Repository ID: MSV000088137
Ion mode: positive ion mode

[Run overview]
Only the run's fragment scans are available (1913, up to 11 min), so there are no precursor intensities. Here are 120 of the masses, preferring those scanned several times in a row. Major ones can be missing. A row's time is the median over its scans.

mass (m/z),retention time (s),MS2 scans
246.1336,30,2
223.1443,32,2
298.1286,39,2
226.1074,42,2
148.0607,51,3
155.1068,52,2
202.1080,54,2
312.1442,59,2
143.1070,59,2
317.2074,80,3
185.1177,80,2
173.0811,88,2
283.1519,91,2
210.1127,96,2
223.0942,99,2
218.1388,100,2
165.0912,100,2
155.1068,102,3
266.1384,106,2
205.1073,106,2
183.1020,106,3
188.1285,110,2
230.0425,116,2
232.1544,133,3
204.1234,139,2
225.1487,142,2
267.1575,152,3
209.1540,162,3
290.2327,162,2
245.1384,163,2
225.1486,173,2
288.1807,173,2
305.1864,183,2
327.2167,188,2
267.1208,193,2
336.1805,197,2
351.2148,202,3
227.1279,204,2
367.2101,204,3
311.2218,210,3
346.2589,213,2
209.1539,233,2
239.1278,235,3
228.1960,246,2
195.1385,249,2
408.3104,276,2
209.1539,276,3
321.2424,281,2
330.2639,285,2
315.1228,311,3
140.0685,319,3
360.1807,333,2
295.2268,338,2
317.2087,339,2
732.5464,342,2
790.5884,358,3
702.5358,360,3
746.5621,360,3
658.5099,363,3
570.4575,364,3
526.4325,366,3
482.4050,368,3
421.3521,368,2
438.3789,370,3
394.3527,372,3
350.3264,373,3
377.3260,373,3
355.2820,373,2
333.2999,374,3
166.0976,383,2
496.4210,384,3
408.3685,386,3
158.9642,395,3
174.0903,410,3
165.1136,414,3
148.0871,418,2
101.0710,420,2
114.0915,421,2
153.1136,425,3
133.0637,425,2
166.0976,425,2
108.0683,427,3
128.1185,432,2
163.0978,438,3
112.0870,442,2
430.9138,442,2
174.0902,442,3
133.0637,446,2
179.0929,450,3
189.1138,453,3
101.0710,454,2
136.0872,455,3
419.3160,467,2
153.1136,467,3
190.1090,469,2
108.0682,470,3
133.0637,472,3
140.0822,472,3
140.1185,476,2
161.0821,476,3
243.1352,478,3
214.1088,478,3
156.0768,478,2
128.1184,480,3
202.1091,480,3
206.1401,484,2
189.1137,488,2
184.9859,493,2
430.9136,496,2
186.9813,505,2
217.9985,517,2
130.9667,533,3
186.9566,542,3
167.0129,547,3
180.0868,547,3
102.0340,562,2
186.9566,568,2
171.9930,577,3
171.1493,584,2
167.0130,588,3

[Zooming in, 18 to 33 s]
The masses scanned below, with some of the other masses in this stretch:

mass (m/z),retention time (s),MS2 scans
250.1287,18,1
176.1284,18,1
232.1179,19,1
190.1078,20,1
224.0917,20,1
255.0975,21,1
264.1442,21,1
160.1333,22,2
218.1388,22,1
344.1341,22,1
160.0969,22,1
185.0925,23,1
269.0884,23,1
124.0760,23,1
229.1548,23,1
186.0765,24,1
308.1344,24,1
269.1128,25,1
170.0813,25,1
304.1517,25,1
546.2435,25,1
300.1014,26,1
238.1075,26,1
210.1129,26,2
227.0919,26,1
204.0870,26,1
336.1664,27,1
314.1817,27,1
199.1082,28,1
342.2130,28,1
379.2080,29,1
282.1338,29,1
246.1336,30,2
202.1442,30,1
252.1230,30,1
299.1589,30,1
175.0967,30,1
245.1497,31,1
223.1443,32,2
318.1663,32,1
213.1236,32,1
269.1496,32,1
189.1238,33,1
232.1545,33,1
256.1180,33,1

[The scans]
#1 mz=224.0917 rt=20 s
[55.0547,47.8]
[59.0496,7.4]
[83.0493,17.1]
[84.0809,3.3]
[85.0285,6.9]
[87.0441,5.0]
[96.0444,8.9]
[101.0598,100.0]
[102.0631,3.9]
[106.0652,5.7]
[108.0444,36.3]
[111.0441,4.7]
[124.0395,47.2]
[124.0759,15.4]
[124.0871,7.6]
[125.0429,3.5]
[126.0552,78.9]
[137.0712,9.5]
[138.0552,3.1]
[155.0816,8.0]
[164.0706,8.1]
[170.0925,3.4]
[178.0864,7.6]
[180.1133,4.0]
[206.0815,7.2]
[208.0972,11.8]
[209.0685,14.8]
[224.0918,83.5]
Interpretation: Ion formula C11H14NO4+; adduct and structure open. (p = 0.99).
Assigned peaks:
  m/z 55.0547 C4H7+
  m/z 59.0496 C3H7O+
  m/z 83.0493 C5H7O+
  m/z 85.0285 C4H5O2+
  m/z 87.0441 C4H7O2+
  m/z 96.0444 C5H6NO+
  m/z 101.0598 C5H9O2+
  m/z 106.0652 C7H8N+
  m/z 108.0444 C6H6NO+
  m/z 111.0441 C6H7O2+
  m/z 124.0395 C6H6NO2+
  m/z 124.0759 C7H10NO+
  m/z 126.0552 C6H8NO2+ (C5H6O2 lost)
  m/z 164.0706 C9H10NO2+ (C2H4O2 lost)
  m/z 178.0864 C10H12NO2+ (CH2O2 lost)
  m/z 206.0815 C11H12NO3+ (H2O lost)
  m/z 209.0685 C10H11NO4+•
  m/z 224.0918 C11H14NO4+ precursor

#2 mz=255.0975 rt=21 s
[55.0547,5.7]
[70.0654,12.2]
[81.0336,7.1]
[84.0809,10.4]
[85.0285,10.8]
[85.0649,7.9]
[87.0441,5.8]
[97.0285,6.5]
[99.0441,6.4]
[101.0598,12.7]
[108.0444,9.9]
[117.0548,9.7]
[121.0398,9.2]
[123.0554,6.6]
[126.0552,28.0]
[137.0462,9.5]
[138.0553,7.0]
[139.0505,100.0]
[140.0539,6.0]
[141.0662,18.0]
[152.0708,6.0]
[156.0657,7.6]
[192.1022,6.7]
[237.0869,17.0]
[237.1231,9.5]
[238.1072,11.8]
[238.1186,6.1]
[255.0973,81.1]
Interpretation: Tentative composition C11H15N2O5+. (p = 0.63).
Assigned peaks:
  m/z 55.0547 C4H7+
  m/z 70.0654 C4H8N+
  m/z 81.0336 C5H5O+
  m/z 84.0809 C5H10N+
  m/z 85.0285 C4H5O2+
  m/z 85.0649 C5H9O+
  m/z 87.0441 C4H7O2+
  m/z 97.0285 C5H5O2+
  m/z 99.0441 C5H7O2+
  m/z 101.0598 C5H9O2+
  m/z 108.0444 C6H6NO+
  m/z 117.0548 C5H9O3+
  m/z 121.0398 C6H5N2O+
  m/z 123.0554 C6H7N2O+
  m/z 126.0552 C6H8NO2+
  m/z 138.0553 C7H8NO2+
  m/z 139.0505 C6H7N2O2+
  m/z 141.0662 C6H9N2O2+
  m/z 152.0708 C8H10NO2+
  m/z 156.0657 C7H10NO3+ (C4H5NO2 lost)
  m/z 237.0869 C11H13N2O4+ (H2O lost)
  m/z 255.0973 C11H15N2O5+ precursor

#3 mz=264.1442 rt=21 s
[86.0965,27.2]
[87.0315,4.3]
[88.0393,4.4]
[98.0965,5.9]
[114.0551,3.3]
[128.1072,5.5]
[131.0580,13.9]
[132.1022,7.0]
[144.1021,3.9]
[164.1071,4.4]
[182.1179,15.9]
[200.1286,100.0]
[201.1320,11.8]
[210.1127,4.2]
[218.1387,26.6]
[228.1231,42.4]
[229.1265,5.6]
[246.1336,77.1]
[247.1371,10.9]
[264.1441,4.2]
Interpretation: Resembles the [M+H]+ spectrum of a known compound (CC(C)CC(NC(C=O)C(O)C(O)C(O)CO)C(=O)O, m/z 294.1547); the precursor differs by -CH2O. So [M+H]+ of C11H21NO6. Treat the relationship as a lead only.
Assigned peaks:
  m/z 86.0965 C5H12N+
  m/z 88.0393 C3H6NO2+
  m/z 98.0965 C6H12N+
  m/z 114.0551 C5H8NO2+
  m/z 128.1072 C7H14NO+
  m/z 132.1022 C6H14NO2+
  m/z 144.1021 C7H14NO2+
  m/z 164.1071 C10H14NO+
  m/z 182.1179 C10H16NO2+
  m/z 200.1286 C10H18NO3+ (CH2O2 + H2O lost)
  m/z 210.1127 C11H16NO3+ (3 H2O lost)
  m/z 218.1387 C10H20NO4+ (CH2O2 lost)
  m/z 228.1231 C11H18NO4+ (2 H2O lost)
  m/z 246.1336 C11H20NO5+ (H2O lost)
  m/z 264.1441 C11H22NO6+ precursor

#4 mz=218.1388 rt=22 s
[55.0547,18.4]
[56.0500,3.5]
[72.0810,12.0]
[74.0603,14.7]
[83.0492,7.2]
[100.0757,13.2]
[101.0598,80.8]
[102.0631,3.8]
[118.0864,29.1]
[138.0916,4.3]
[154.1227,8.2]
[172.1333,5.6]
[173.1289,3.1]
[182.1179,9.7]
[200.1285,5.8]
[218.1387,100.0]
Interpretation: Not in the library, but it fragments like 5-Aminovaleric acid betaine (C[N+](C)(C)CCCCC(=O)[O-]) offset by +58.0055 = +C2H2O2. Formula C10H19NO4, [M+H]+. The link is tentative.
Assigned peaks:
  m/z 55.0547 C4H7+
  m/z 74.0603 C3H8NO+
  m/z 83.0492 C5H7O+
  m/z 101.0598 C5H9O2+
  m/z 118.0864 C5H12NO2+
  m/z 218.1387 C10H20NO4+ precursor

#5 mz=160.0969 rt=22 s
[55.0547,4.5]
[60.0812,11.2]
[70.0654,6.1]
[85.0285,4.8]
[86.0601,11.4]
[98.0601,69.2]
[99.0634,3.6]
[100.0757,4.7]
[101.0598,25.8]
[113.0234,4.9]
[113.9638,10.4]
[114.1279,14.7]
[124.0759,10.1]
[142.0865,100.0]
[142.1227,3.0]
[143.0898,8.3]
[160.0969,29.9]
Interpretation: Likely formula C7H13NO3 ([M+H]+, ion C7H14NO3+). (p = 0.93).
Structure candidates for C7H13NO3 [M+H]+, most likely first:
  1-(2,3-dihydroxypropyl)pyrrolidin-2-one, O=C1CCCN1CC(O)CO (in silico) (0.12)
  not listed (0.88)
Assigned peaks:
  m/z 55.0547 C4H7+
  m/z 60.0812 C3H10N+
  m/z 70.0654 C4H8N+ (C3H6O3 lost)
  m/z 85.0285 C4H5O2+ (C3H9NO lost)
  m/z 86.0601 C4H8NO+ (C3H6O2 lost)
  m/z 98.0601 C5H8NO+ (C2H6O2 lost)
  m/z 100.0757 C5H10NO+ (C2H4O2 lost)
  m/z 101.0598 C5H9O2+ (C2H5NO lost)
  m/z 124.0759 C7H10NO+ (2 H2O lost)
  m/z 142.0865 C7H12NO2+ (H2O lost)
  m/z 160.0969 C7H14NO3+ precursor

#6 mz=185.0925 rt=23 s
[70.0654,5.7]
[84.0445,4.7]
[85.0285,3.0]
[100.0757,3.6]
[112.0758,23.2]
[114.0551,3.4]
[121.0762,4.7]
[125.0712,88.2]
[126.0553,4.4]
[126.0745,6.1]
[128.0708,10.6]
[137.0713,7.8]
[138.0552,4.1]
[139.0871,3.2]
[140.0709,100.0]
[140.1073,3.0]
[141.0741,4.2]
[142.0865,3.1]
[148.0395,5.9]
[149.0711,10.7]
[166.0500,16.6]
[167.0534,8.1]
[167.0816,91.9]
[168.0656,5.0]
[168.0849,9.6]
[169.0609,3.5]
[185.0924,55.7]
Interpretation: Ion formula C8H13N2O3+; adduct and structure open. (p = 0.98).
Assigned peaks:
  m/z 70.0654 C4H8N+
  m/z 84.0445 C4H6NO+
  m/z 112.0758 C6H10NO+ (C2H3NO2 lost)
  m/z 121.0762 C7H9N2+ (CH2O2 + H2O lost)
  m/z 125.0712 C6H9N2O+ (C2H4O2 lost)
  m/z 126.0553 C6H8NO2+ (C2H5NO lost)
  m/z 128.0708 C6H10NO2+ (C2H3NO lost)
  m/z 137.0713 C7H9N2O+ (CH4O2 lost)
  m/z 138.0552 C7H8NO2+ (CH5NO lost)
  m/z 140.0709 C7H10NO2+ (CH3NO lost)
  m/z 149.0711 C8H9N2O+ (2 H2O lost)
  m/z 167.0816 C8H11N2O2+ (H2O lost)
  m/z 168.0656 C8H10NO3+ (NH3 lost)
  m/z 185.0924 C8H13N2O3+ precursor

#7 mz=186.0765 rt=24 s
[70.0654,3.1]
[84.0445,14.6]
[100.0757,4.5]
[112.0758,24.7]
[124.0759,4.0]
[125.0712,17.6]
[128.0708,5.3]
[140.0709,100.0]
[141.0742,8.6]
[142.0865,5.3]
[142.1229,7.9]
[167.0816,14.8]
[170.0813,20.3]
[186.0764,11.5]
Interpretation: Ion formula C8H12NO4+; adduct and structure open. (p = 1.00).
Structure candidates for C8H11NO4 [M+H]+, most likely first:
  1-(2-oxopropanoyl)pyrrolidine-2-carboxylic acid, CC(=O)C(=O)N1CCCC1C(=O)O (0.23)
  not listed (0.77)
Assigned peaks:
  m/z 84.0445 C4H6NO+
  m/z 100.0757 C5H10NO+ (C3H2O3 lost)
  m/z 112.0758 C6H10NO+ (C2H2O3 lost)
  m/z 128.0708 C6H10NO2+ (C2H2O2 lost)
  m/z 140.0709 C7H10NO2+ (CH2O2 lost)
  m/z 142.0865 C7H12NO2+ (CO2 lost)
  m/z 186.0764 C8H12NO4+ precursor

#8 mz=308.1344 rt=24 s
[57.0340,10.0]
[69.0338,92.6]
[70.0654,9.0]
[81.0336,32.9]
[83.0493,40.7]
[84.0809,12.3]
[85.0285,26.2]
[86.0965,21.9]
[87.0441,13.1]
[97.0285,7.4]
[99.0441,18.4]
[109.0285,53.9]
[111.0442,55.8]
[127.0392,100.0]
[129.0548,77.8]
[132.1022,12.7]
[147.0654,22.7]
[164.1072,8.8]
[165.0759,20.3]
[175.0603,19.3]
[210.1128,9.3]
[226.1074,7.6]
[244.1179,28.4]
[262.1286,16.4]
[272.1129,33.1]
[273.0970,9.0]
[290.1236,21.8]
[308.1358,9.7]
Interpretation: Ion formula C12H22NO8+; adduct and structure open. (p = 0.99).
Assigned peaks:
  m/z 57.0340 C3H5O+
  m/z 69.0338 C4H5O+
  m/z 81.0336 C5H5O+
  m/z 83.0493 C5H7O+
  m/z 85.0285 C4H5O2+
  m/z 87.0441 C4H7O2+
  m/z 97.0285 C5H5O2+
  m/z 99.0441 C5H7O2+
  m/z 109.0285 C6H5O2+
  m/z 111.0442 C6H7O2+
  m/z 127.0392 C6H7O3+
  m/z 129.0548 C6H9O3+
  m/z 147.0654 C6H11O4+
  m/z 164.1072 C10H14NO+
  m/z 165.0759 C6H13O5+
  m/z 175.0603 C7H11O5+
  m/z 210.1128 C11H16NO3+
  m/z 226.1074 C11H16NO4+
  m/z 244.1179 C11H18NO5+ (CH2O2 + H2O lost)
  m/z 262.1286 C11H20NO6+ (CH2O2 lost)
  m/z 272.1129 C12H18NO6+ (2 H2O lost)
  m/z 273.0970 C12H17O7+ (H2O + NH3 lost)
  m/z 290.1236 C12H20NO7+ (H2O lost)
  m/z 308.1358 C12H22NO8+ precursor

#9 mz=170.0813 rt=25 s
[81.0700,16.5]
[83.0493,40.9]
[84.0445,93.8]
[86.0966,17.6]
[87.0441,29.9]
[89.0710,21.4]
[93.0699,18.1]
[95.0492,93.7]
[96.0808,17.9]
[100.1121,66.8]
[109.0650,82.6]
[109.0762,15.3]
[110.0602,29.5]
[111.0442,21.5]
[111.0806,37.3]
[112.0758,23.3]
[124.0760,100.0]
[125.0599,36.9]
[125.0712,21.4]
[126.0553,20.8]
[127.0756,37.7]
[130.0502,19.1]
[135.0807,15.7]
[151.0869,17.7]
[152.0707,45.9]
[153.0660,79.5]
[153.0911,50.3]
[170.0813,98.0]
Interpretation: Ion formula C8H12NO3+; adduct and structure open. (p = 0.99).
Assigned peaks:
  m/z 81.0700 C6H9+ (C2H3NO3 lost)
  m/z 83.0493 C5H7O+ (C3H5NO2 lost)
  m/z 84.0445 C4H6NO+ (C4H6O2 lost)
  m/z 86.0966 C5H12N+ (C3O3 lost)
  m/z 87.0441 C4H7O2+ (C4H5NO lost)
  m/z 93.0699 C7H9+ (CH3NO3 lost)
  m/z 95.0492 C6H7O+ (C2H5NO2 lost)
  m/z 96.0808 C6H10N+ (C2H2O3 lost)
  m/z 109.0650 C7H9O+ (CH3NO2 lost)
  m/z 110.0602 C6H8NO+ (C2H4O2 lost)
  m/z 111.0442 C6H7O2+ (C2H5NO lost)
  m/z 111.0806 C7H11O+ (CHNO2 lost)
  m/z 112.0758 C6H10NO+ (C2H2O2 lost)
  m/z 124.0760 C7H10NO+ (CH2O2 lost)
  m/z 125.0599 C7H9O2+ (CH3NO lost)
  m/z 126.0553 C6H8NO2+ (C2H4O lost)
  m/z 127.0756 C7H11O2+ (HNCO lost)
  m/z 130.0502 C5H8NO3+ (C3H4 lost)
  m/z 152.0707 C8H10NO2+ (H2O lost)
  m/z 170.0813 C8H12NO3+ precursor

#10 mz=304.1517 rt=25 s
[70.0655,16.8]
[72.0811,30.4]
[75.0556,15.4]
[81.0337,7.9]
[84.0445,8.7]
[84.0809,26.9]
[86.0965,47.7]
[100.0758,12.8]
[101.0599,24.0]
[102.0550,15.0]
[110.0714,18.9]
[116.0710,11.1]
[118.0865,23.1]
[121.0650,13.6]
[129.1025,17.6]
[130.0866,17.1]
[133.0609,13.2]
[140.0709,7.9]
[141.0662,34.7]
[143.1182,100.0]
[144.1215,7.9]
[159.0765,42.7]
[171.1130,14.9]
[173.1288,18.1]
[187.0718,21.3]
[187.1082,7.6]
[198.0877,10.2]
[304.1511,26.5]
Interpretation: Likely formula C12H21N3O6 ([M+H]+, ion C12H22N3O6+). (p = 0.95).
Structure candidates for C12H21N3O6 [M+H]+, most likely first:
  Gly-Ile-Asp, CCC(C)C(NC(=O)CN)C(=O)NC(CC(=O)O)C(=O)O (0.09)
  Gly-Leu-Asp, CC(C)CC(NC(=O)CN)C(=O)NC(CC(=O)O)C(=O)O (0.04)
  not listed (0.87)
Assigned peaks:
  m/z 70.0655 C4H8N+
  m/z 72.0811 C4H10N+
  m/z 75.0556 C2H7N2O+
  m/z 81.0337 C5H5O+
  m/z 84.0445 C4H6NO+
  m/z 84.0809 C5H10N+
  m/z 86.0965 C5H12N+
  m/z 100.0758 C5H10NO+
  m/z 101.0599 C5H9O2+
  m/z 102.0550 C4H8NO2+
  m/z 110.0714 C5H8N3+
  m/z 116.0710 C5H10NO2+
  m/z 118.0865 C5H12NO2+
  m/z 121.0650 C8H9O+
  m/z 129.1025 C6H13N2O+
  m/z 130.0866 C6H12NO2+
  m/z 133.0609 C4H9N2O3+
  m/z 140.0709 C7H10NO2+
  m/z 141.0662 C6H9N2O2+
  m/z 143.1182 C7H15N2O+
  m/z 159.0765 C6H11N2O3+
  m/z 171.1130 C8H15N2O2+
  m/z 173.1288 C8H17N2O2+
  m/z 187.0718 C7H11N2O4+
  m/z 187.1082 C8H15N2O3+
  m/z 198.0877 C8H12N3O3+
  m/z 304.1511 C12H22N3O6+ precursor

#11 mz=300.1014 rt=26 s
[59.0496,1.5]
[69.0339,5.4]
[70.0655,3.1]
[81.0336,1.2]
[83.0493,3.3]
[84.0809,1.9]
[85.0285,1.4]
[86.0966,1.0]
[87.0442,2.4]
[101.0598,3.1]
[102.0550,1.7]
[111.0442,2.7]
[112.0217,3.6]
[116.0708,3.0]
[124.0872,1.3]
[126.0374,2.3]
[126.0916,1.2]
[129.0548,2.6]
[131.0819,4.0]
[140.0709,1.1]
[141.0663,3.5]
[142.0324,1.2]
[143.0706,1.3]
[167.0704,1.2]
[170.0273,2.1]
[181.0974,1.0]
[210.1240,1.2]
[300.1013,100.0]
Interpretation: Likely formula C12H17N3O4S ([M+H]+, ion C12H18N3O4S+). (p = 0.81).
Assigned peaks:
  m/z 59.0496 C3H7O+
  m/z 69.0339 C4H5O+
  m/z 70.0655 C4H8N+
  m/z 81.0336 C5H5O+
  m/z 83.0493 C5H7O+
  m/z 84.0809 C5H10N+
  m/z 85.0285 C4H5O2+
  m/z 86.0966 C5H12N+
  m/z 87.0442 C4H7O2+
  m/z 101.0598 C5H9O2+
  m/z 102.0550 C4H8NO2+
  m/z 111.0442 C6H7O2+
  m/z 112.0217 C5H6NS+
  m/z 116.0708 C5H10NO2+
  m/z 124.0872 C6H10N3+
  m/z 126.0374 C6H8NS+
  m/z 126.0916 C7H12NO+
  m/z 129.0548 C6H9O3+
  m/z 131.0819 C5H11N2O2+
  m/z 140.0709 C7H10NO2+
  m/z 141.0663 C6H9N2O2+
  m/z 142.0324 C6H8NOS+
  m/z 143.0706 C7H11O3+
  m/z 167.0704 C9H11O3+
  m/z 170.0273 C7H8NO2S+
  m/z 181.0974 C9H13N2O2+
  m/z 210.1240 C10H16N3O2+ (C2H2O2S lost)
  m/z 300.1013 C12H18N3O4S+ precursor

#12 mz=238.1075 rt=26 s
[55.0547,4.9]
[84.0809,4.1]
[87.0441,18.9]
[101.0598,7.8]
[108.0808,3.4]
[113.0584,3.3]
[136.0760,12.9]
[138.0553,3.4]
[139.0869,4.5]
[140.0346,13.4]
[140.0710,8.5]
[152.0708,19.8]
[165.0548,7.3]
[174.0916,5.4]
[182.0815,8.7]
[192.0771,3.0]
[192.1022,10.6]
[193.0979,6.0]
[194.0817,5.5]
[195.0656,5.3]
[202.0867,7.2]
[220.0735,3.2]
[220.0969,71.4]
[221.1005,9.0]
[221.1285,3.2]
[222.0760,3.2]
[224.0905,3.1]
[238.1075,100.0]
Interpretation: Likely formula C12H15NO4 ([M+H]+, ion C12H16NO4+). (p = 0.84).
Structure candidates for C12H15NO4 [M+H]+, most likely first:
  CC1OC(=O)C(n2c(C=O)ccc2CO)C1C (0.07)
  CC1OC(=O)Cn2c(C=O)ccc2C(O)C1C (0.05)
  not listed (0.88)
Assigned peaks:
  m/z 55.0547 C4H7+
  m/z 84.0809 C5H10N+
  m/z 87.0441 C4H7O2+
  m/z 101.0598 C5H9O2+
  m/z 108.0808 C7H10N+
  m/z 136.0760 C8H10NO+
  m/z 138.0553 C7H8NO2+
  m/z 140.0346 C6H6NO3+ (C6H10O lost)
  m/z 140.0710 C7H10NO2+ (C5H6O2 lost)
  m/z 152.0708 C8H10NO2+ (C4H6O2 lost)
  m/z 165.0548 C9H9O3+ (C3H7NO lost)
  m/z 174.0916 C11H12NO+ (CH2O2 + H2O lost)
  m/z 182.0815 C9H12NO3+ (C3H4O lost)
  m/z 192.1022 C11H14NO2+ (CH2O2 lost)
  m/z 194.0817 C10H12NO3+ (C2H4O lost)
  m/z 195.0656 C10H11O4+ (C2H5N lost)
  m/z 202.0867 C12H12NO2+ (2 H2O lost)
  m/z 220.0969 C12H14NO3+ (H2O lost)
  m/z 222.0760 C11H12NO4+ (CH4 lost)
  m/z 238.1075 C12H16NO4+ precursor

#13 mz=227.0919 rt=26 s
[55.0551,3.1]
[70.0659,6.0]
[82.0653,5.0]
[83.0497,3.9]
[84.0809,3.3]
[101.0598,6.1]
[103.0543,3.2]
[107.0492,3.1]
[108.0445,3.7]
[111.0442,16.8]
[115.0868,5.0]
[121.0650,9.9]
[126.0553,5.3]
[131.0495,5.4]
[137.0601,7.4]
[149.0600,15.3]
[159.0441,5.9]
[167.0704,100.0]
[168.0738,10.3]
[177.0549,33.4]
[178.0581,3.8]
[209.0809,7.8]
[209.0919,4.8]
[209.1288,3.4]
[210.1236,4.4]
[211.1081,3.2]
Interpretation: Likely formula C11H14O5 ([M+H]+, ion C11H15O5+). (p = 0.95).
Assigned peaks:
  m/z 101.0598 C5H9O2+
  m/z 111.0442 C6H7O2+
  m/z 121.0650 C8H9O+
  m/z 131.0495 C9H7O+
  m/z 137.0601 C8H9O2+ (C3H6O3 lost)
  m/z 149.0600 C9H9O2+ (C2H6O3 lost)
  m/z 159.0441 C10H7O2+
  m/z 167.0704 C9H11O3+ (C2H4O2 lost)
  m/z 177.0549 C10H9O3+
  m/z 209.0809 C11H13O4+ (H2O lost)

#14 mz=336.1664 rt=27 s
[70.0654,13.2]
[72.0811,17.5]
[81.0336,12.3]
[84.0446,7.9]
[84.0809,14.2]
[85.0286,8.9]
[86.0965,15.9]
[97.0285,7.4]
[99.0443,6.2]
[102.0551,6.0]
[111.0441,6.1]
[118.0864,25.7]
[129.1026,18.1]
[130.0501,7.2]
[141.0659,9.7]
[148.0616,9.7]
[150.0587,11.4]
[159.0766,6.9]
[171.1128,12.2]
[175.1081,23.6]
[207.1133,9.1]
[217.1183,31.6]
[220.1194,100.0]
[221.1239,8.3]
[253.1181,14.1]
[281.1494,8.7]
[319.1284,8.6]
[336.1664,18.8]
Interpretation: Likely formula C15H21N5O4 ([M+H]+, ion C15H22N5O4+). (p = 0.95).
Assigned peaks:
  m/z 70.0654 C4H8N+
  m/z 72.0811 C4H10N+
  m/z 81.0336 C5H5O+
  m/z 84.0446 C4H6NO+
  m/z 84.0809 C5H10N+
  m/z 85.0286 C4H5O2+
  m/z 86.0965 C5H12N+
  m/z 97.0285 C5H5O2+
  m/z 99.0443 C5H7O2+
  m/z 102.0551 C4H8NO2+
  m/z 111.0441 C6H7O2+
  m/z 118.0864 C5H12NO2+
  m/z 129.1026 C6H13N2O+
  m/z 130.0501 C5H8NO3+
  m/z 141.0659 C6H9N2O2+
  m/z 159.0766 C6H11N2O3+
  m/z 171.1128 C8H15N2O2+
  m/z 175.1081 C7H15N2O3+
  m/z 207.1133 C11H15N2O2+
  m/z 217.1183 C9H17N2O4+
  m/z 220.1194 C10H14N5O+
  m/z 253.1181 C12H17N2O4+ (C3H5N3 lost)
  m/z 281.1494 C14H21N2O4+ (CHN3 lost)
  m/z 336.1664 C15H22N5O4+ precursor

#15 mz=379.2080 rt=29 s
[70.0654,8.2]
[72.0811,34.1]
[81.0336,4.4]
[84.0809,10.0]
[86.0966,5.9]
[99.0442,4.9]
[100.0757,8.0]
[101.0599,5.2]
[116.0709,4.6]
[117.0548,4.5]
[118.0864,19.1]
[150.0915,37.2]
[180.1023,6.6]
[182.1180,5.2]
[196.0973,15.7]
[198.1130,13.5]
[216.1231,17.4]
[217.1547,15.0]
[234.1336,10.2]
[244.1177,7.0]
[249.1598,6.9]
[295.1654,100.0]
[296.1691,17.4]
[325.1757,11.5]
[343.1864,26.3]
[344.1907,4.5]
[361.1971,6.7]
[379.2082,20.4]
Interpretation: Likely formula C16H30N2O8 ([M+H]+, ion C16H31N2O8+). (p = 0.98). Class: Carboxylic acids and derivatives.
Structure candidates for C16H30N2O8 [M+H]+, most likely first:
  CC(C)C(NC(=O)C(NCC(=O)C(O)C(O)C(O)CO)C(C)C)C(=O)O (in silico) (0.12)
  CC(C)C(NC(=O)C(NCC1(O)OC(CO)C(O)C1O)C(C)C)C(=O)O (in silico) (0.04)
  not listed (0.84)
Assigned peaks:
  m/z 70.0654 C4H8N+
  m/z 72.0811 C4H10N+
  m/z 81.0336 C5H5O+
  m/z 84.0809 C5H10N+
  m/z 86.0966 C5H12N+
  m/z 99.0442 C5H7O2+
  m/z 100.0757 C5H10NO+
  m/z 101.0599 C5H9O2+
  m/z 116.0709 C5H10NO2+
  m/z 117.0548 C5H9O3+
  m/z 118.0864 C5H12NO2+
  m/z 150.0915 C9H12NO+
  m/z 180.1023 C10H14NO2+
  m/z 182.1180 C10H16NO2+
  m/z 196.0973 C10H14NO3+
  m/z 198.1130 C10H16NO3+
  m/z 216.1231 C10H18NO4+
  m/z 217.1547 C10H21N2O3+
  m/z 234.1336 C10H20NO5+
  m/z 244.1177 C11H18NO5+
  m/z 249.1598 C14H21N2O2+
  m/z 295.1654 C15H23N2O4+
  m/z 325.1757 C16H25N2O5+ (3 H2O lost)
  m/z 343.1864 C16H27N2O6+ (2 H2O lost)
  m/z 361.1971 C16H29N2O7+ (H2O lost)
  m/z 379.2082 C16H31N2O8+ precursor

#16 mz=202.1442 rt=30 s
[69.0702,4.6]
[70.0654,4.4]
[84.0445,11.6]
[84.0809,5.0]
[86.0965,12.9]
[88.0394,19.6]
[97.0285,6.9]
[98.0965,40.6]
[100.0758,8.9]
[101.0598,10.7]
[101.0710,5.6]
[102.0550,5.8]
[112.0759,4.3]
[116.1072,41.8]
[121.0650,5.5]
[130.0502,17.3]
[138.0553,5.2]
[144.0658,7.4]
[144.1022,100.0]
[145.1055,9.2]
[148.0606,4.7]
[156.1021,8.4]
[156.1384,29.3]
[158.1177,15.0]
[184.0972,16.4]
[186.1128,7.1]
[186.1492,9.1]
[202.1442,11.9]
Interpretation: Likely formula C10H19NO3 ([M+H]+, ion C10H20NO3+). (p = 0.97). Class: Carboxylic acids and derivatives.
Structure candidates for C10H19NO3 [M+H]+, most likely first:
  CCC(C)C(NCCC(C)=O)C(=O)O (in silico) (0.05)
  CC(=O)CC(C)NC(C(=O)O)C(C)C (0.05)
  CC(=O)CCNC(CC(C)C)C(=O)O (in silico) (0.04)
  not listed (0.86)
Assigned peaks:
  m/z 69.0702 C5H9+
  m/z 70.0654 C4H8N+
  m/z 84.0445 C4H6NO+
  m/z 84.0809 C5H10N+
  m/z 86.0965 C5H12N+
  m/z 88.0394 C3H6NO2+
  m/z 97.0285 C5H5O2+
  m/z 98.0965 C6H12N+
  m/z 100.0758 C5H10NO+
  m/z 101.0598 C5H9O2+
  m/z 102.0550 C4H8NO2+
  m/z 112.0759 C6H10NO+ (C4H10O2 lost)
  m/z 116.1072 C6H14NO+ (C4H6O2 lost)
  m/z 121.0650 C8H9O+
  m/z 130.0502 C5H8NO3+ (C5H12 lost)
  m/z 144.0658 C6H10NO3+ (C4H10 lost)
  m/z 144.1022 C7H14NO2+ (C3H6O lost)
  m/z 156.1021 C8H14NO2+ (C2H6O lost)
  m/z 156.1384 C9H18NO+ (CH2O2 lost)
  m/z 158.1177 C8H16NO2+ (C2H4O lost)
  m/z 186.1128 C9H16NO3+ (CH4 lost)
  m/z 202.1442 C10H20NO3+ precursor

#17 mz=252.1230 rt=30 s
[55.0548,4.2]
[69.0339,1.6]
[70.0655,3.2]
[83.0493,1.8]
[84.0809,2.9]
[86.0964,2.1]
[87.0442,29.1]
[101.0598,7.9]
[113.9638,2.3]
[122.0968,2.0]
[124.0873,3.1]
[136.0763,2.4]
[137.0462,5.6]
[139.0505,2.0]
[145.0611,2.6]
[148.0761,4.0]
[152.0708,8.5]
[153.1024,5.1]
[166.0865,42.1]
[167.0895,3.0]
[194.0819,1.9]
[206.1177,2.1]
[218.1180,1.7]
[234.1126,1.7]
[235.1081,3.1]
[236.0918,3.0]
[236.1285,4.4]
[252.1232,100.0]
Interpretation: Ion formula C13H18NO4+; adduct and structure open. (p = 1.00).
Assigned peaks:
  m/z 55.0548 C4H7+
  m/z 70.0655 C4H8N+
  m/z 83.0493 C5H7O+
  m/z 84.0809 C5H10N+
  m/z 86.0964 C5H12N+
  m/z 87.0442 C4H7O2+
  m/z 101.0598 C5H9O2+
  m/z 122.0968 C8H12N+
  m/z 136.0763 C8H10NO+
  m/z 148.0761 C9H10NO+
  m/z 152.0708 C8H10NO2+
  m/z 166.0865 C9H12NO2+ (C4H6O2 lost)
  m/z 194.0819 C10H12NO3+ (C3H6O lost)
  m/z 206.1177 C12H16NO2+ (CH2O2 lost)
  m/z 236.0918 C12H14NO4+ (CH4 lost)
  m/z 252.1232 C13H18NO4+ precursor

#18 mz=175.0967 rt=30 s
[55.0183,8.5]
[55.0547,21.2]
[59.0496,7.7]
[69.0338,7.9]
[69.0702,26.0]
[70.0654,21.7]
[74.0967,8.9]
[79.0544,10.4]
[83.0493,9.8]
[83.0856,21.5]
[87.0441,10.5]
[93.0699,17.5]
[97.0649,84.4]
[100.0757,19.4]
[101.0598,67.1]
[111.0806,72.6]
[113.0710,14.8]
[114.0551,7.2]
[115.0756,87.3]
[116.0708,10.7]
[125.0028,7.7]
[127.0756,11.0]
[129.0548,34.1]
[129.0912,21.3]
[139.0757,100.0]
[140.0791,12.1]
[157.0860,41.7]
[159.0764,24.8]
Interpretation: C8H15O4+ fits the precursor's mass; [M+H]+ of C8H14O4. Structure not assigned.
Assigned peaks:
  m/z 55.0183 C3H3O+
  m/z 55.0547 C4H7+
  m/z 59.0496 C3H7O+
  m/z 69.0338 C4H5O+
  m/z 69.0702 C5H9+
  m/z 79.0544 C6H7+
  m/z 83.0493 C5H7O+ (C3H8O3 lost)
  m/z 83.0856 C6H11+ (C2H4O4 lost)
  m/z 87.0441 C4H7O2+ (C4H8O2 lost)
  m/z 93.0699 C7H9+
  m/z 97.0649 C6H9O+ (C2H6O3 lost)
  m/z 101.0598 C5H9O2+ (C3H6O2 lost)
  m/z 111.0806 C7H11O+ (CH2O2 + H2O lost)
  m/z 115.0756 C6H11O2+ (C2H4O2 lost)
  m/z 127.0756 C7H11O2+ (CH4O2 lost)
  m/z 129.0548 C6H9O3+ (C2H6O lost)
  m/z 129.0912 C7H13O2+ (CH2O2 lost)
  m/z 139.0757 C8H11O2+ (2 H2O lost)
  m/z 157.0860 C8H13O3+ (H2O lost)

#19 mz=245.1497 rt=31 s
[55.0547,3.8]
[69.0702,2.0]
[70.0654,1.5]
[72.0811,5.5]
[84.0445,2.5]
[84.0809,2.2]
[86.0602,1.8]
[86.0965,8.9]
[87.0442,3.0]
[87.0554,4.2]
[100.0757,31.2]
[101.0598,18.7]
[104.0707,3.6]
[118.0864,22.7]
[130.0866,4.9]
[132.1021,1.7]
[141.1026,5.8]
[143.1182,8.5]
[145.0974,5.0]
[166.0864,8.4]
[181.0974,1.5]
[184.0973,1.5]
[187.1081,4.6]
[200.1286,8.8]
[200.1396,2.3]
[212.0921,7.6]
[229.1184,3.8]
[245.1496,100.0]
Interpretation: Ion formula C11H21N2O4+; adduct and structure open. (p = 0.99). Class: Carboxylic acids and derivatives.
Assigned peaks:
  m/z 55.0547 C4H7+
  m/z 69.0702 C5H9+
  m/z 70.0654 C4H8N+
  m/z 72.0811 C4H10N+
  m/z 84.0445 C4H6NO+
  m/z 84.0809 C5H10N+
  m/z 86.0602 C4H8NO+
  m/z 86.0965 C5H12N+
  m/z 87.0442 C4H7O2+
  m/z 87.0554 C3H7N2O+
  m/z 100.0757 C5H10NO+
  m/z 101.0598 C5H9O2+
  m/z 104.0707 C4H10NO2+
  m/z 118.0864 C5H12NO2+
  m/z 130.0866 C6H12NO2+
  m/z 132.1021 C6H14NO2+
  m/z 141.1026 C7H13N2O+
  m/z 143.1182 C7H15N2O+
  m/z 145.0974 C6H13N2O2+
  m/z 166.0864 C9H12NO2+
  m/z 181.0974 C9H13N2O2+
  m/z 184.0973 C9H14NO3+ (C2H7NO lost)
  m/z 187.1081 C8H15N2O3+ (C3H6O lost)
  m/z 200.1286 C10H18NO3+ (CH3NO lost)
  m/z 229.1184 C10H17N2O4+ (CH4 lost)
  m/z 245.1496 C11H21N2O4+ precursor

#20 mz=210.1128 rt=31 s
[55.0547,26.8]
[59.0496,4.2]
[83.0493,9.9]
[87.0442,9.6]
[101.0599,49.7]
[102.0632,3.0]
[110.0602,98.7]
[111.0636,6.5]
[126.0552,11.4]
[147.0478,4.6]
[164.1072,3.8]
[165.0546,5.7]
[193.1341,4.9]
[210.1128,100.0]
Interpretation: Ion formula C11H16NO3+; adduct and structure open. (p = 0.99).
Assigned peaks:
  m/z 55.0547 C4H7+
  m/z 59.0496 C3H7O+
  m/z 83.0493 C5H7O+
  m/z 87.0442 C4H7O2+
  m/z 101.0599 C5H9O2+
  m/z 110.0602 C6H8NO+
  m/z 126.0552 C6H8NO2+ (C5H8O lost)
  m/z 165.0546 C9H9O3+ (C2H7N lost)
  m/z 210.1128 C11H16NO3+ precursor

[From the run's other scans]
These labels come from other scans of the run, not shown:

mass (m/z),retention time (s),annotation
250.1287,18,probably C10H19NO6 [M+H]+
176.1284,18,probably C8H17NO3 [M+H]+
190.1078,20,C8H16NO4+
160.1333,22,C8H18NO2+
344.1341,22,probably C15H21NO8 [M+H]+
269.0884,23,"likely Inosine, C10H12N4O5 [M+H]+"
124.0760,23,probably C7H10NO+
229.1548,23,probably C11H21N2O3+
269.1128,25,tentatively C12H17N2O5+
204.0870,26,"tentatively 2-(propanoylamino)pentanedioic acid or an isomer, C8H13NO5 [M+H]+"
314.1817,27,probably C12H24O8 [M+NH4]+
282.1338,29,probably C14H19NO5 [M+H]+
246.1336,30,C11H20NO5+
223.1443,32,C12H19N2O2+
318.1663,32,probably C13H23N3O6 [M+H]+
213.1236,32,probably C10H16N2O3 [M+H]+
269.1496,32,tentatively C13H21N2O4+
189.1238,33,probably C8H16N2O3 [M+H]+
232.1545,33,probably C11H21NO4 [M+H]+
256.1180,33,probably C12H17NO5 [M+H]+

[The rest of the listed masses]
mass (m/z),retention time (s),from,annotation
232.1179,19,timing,probably [M+H-H2O]+ of the molecule that gives 250.1287 (C10H19NO6)
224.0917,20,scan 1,C11H14NO4+
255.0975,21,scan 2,tentatively C11H15N2O5+
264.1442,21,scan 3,probably C11H21NO6 [M+H]+
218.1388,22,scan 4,probably C10H19NO4 [M+H]+
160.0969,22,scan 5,probably C7H13NO3 [M+H]+
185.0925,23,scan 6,C8H13N2O3+
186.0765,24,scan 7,C8H12NO4+
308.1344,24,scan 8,C12H22NO8+
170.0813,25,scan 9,C8H12NO3+
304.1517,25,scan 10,probably C12H21N3O6 [M+H]+
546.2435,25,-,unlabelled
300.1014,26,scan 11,probably C12H17N3O4S [M+H]+
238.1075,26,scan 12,probably C12H15NO4 [M+H]+
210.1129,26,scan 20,C11H16NO3+
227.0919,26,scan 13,probably C11H14O5 [M+H]+
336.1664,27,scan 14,probably C15H21N5O4 [M+H]+
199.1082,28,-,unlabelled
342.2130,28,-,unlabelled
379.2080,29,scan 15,probably C16H30N2O8 [M+H]+
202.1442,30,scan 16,probably C10H19NO3 [M+H]+
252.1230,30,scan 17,C13H18NO4+
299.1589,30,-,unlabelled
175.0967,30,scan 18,probably C8H14O4 [M+H]+
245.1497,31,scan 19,C11H21N2O4+

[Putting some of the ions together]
- At 18 s, 2 masses probably come from one molecule, C10H19NO6: 250.1287 [M+H]+ and 232.1179 [M+H-H2O]+.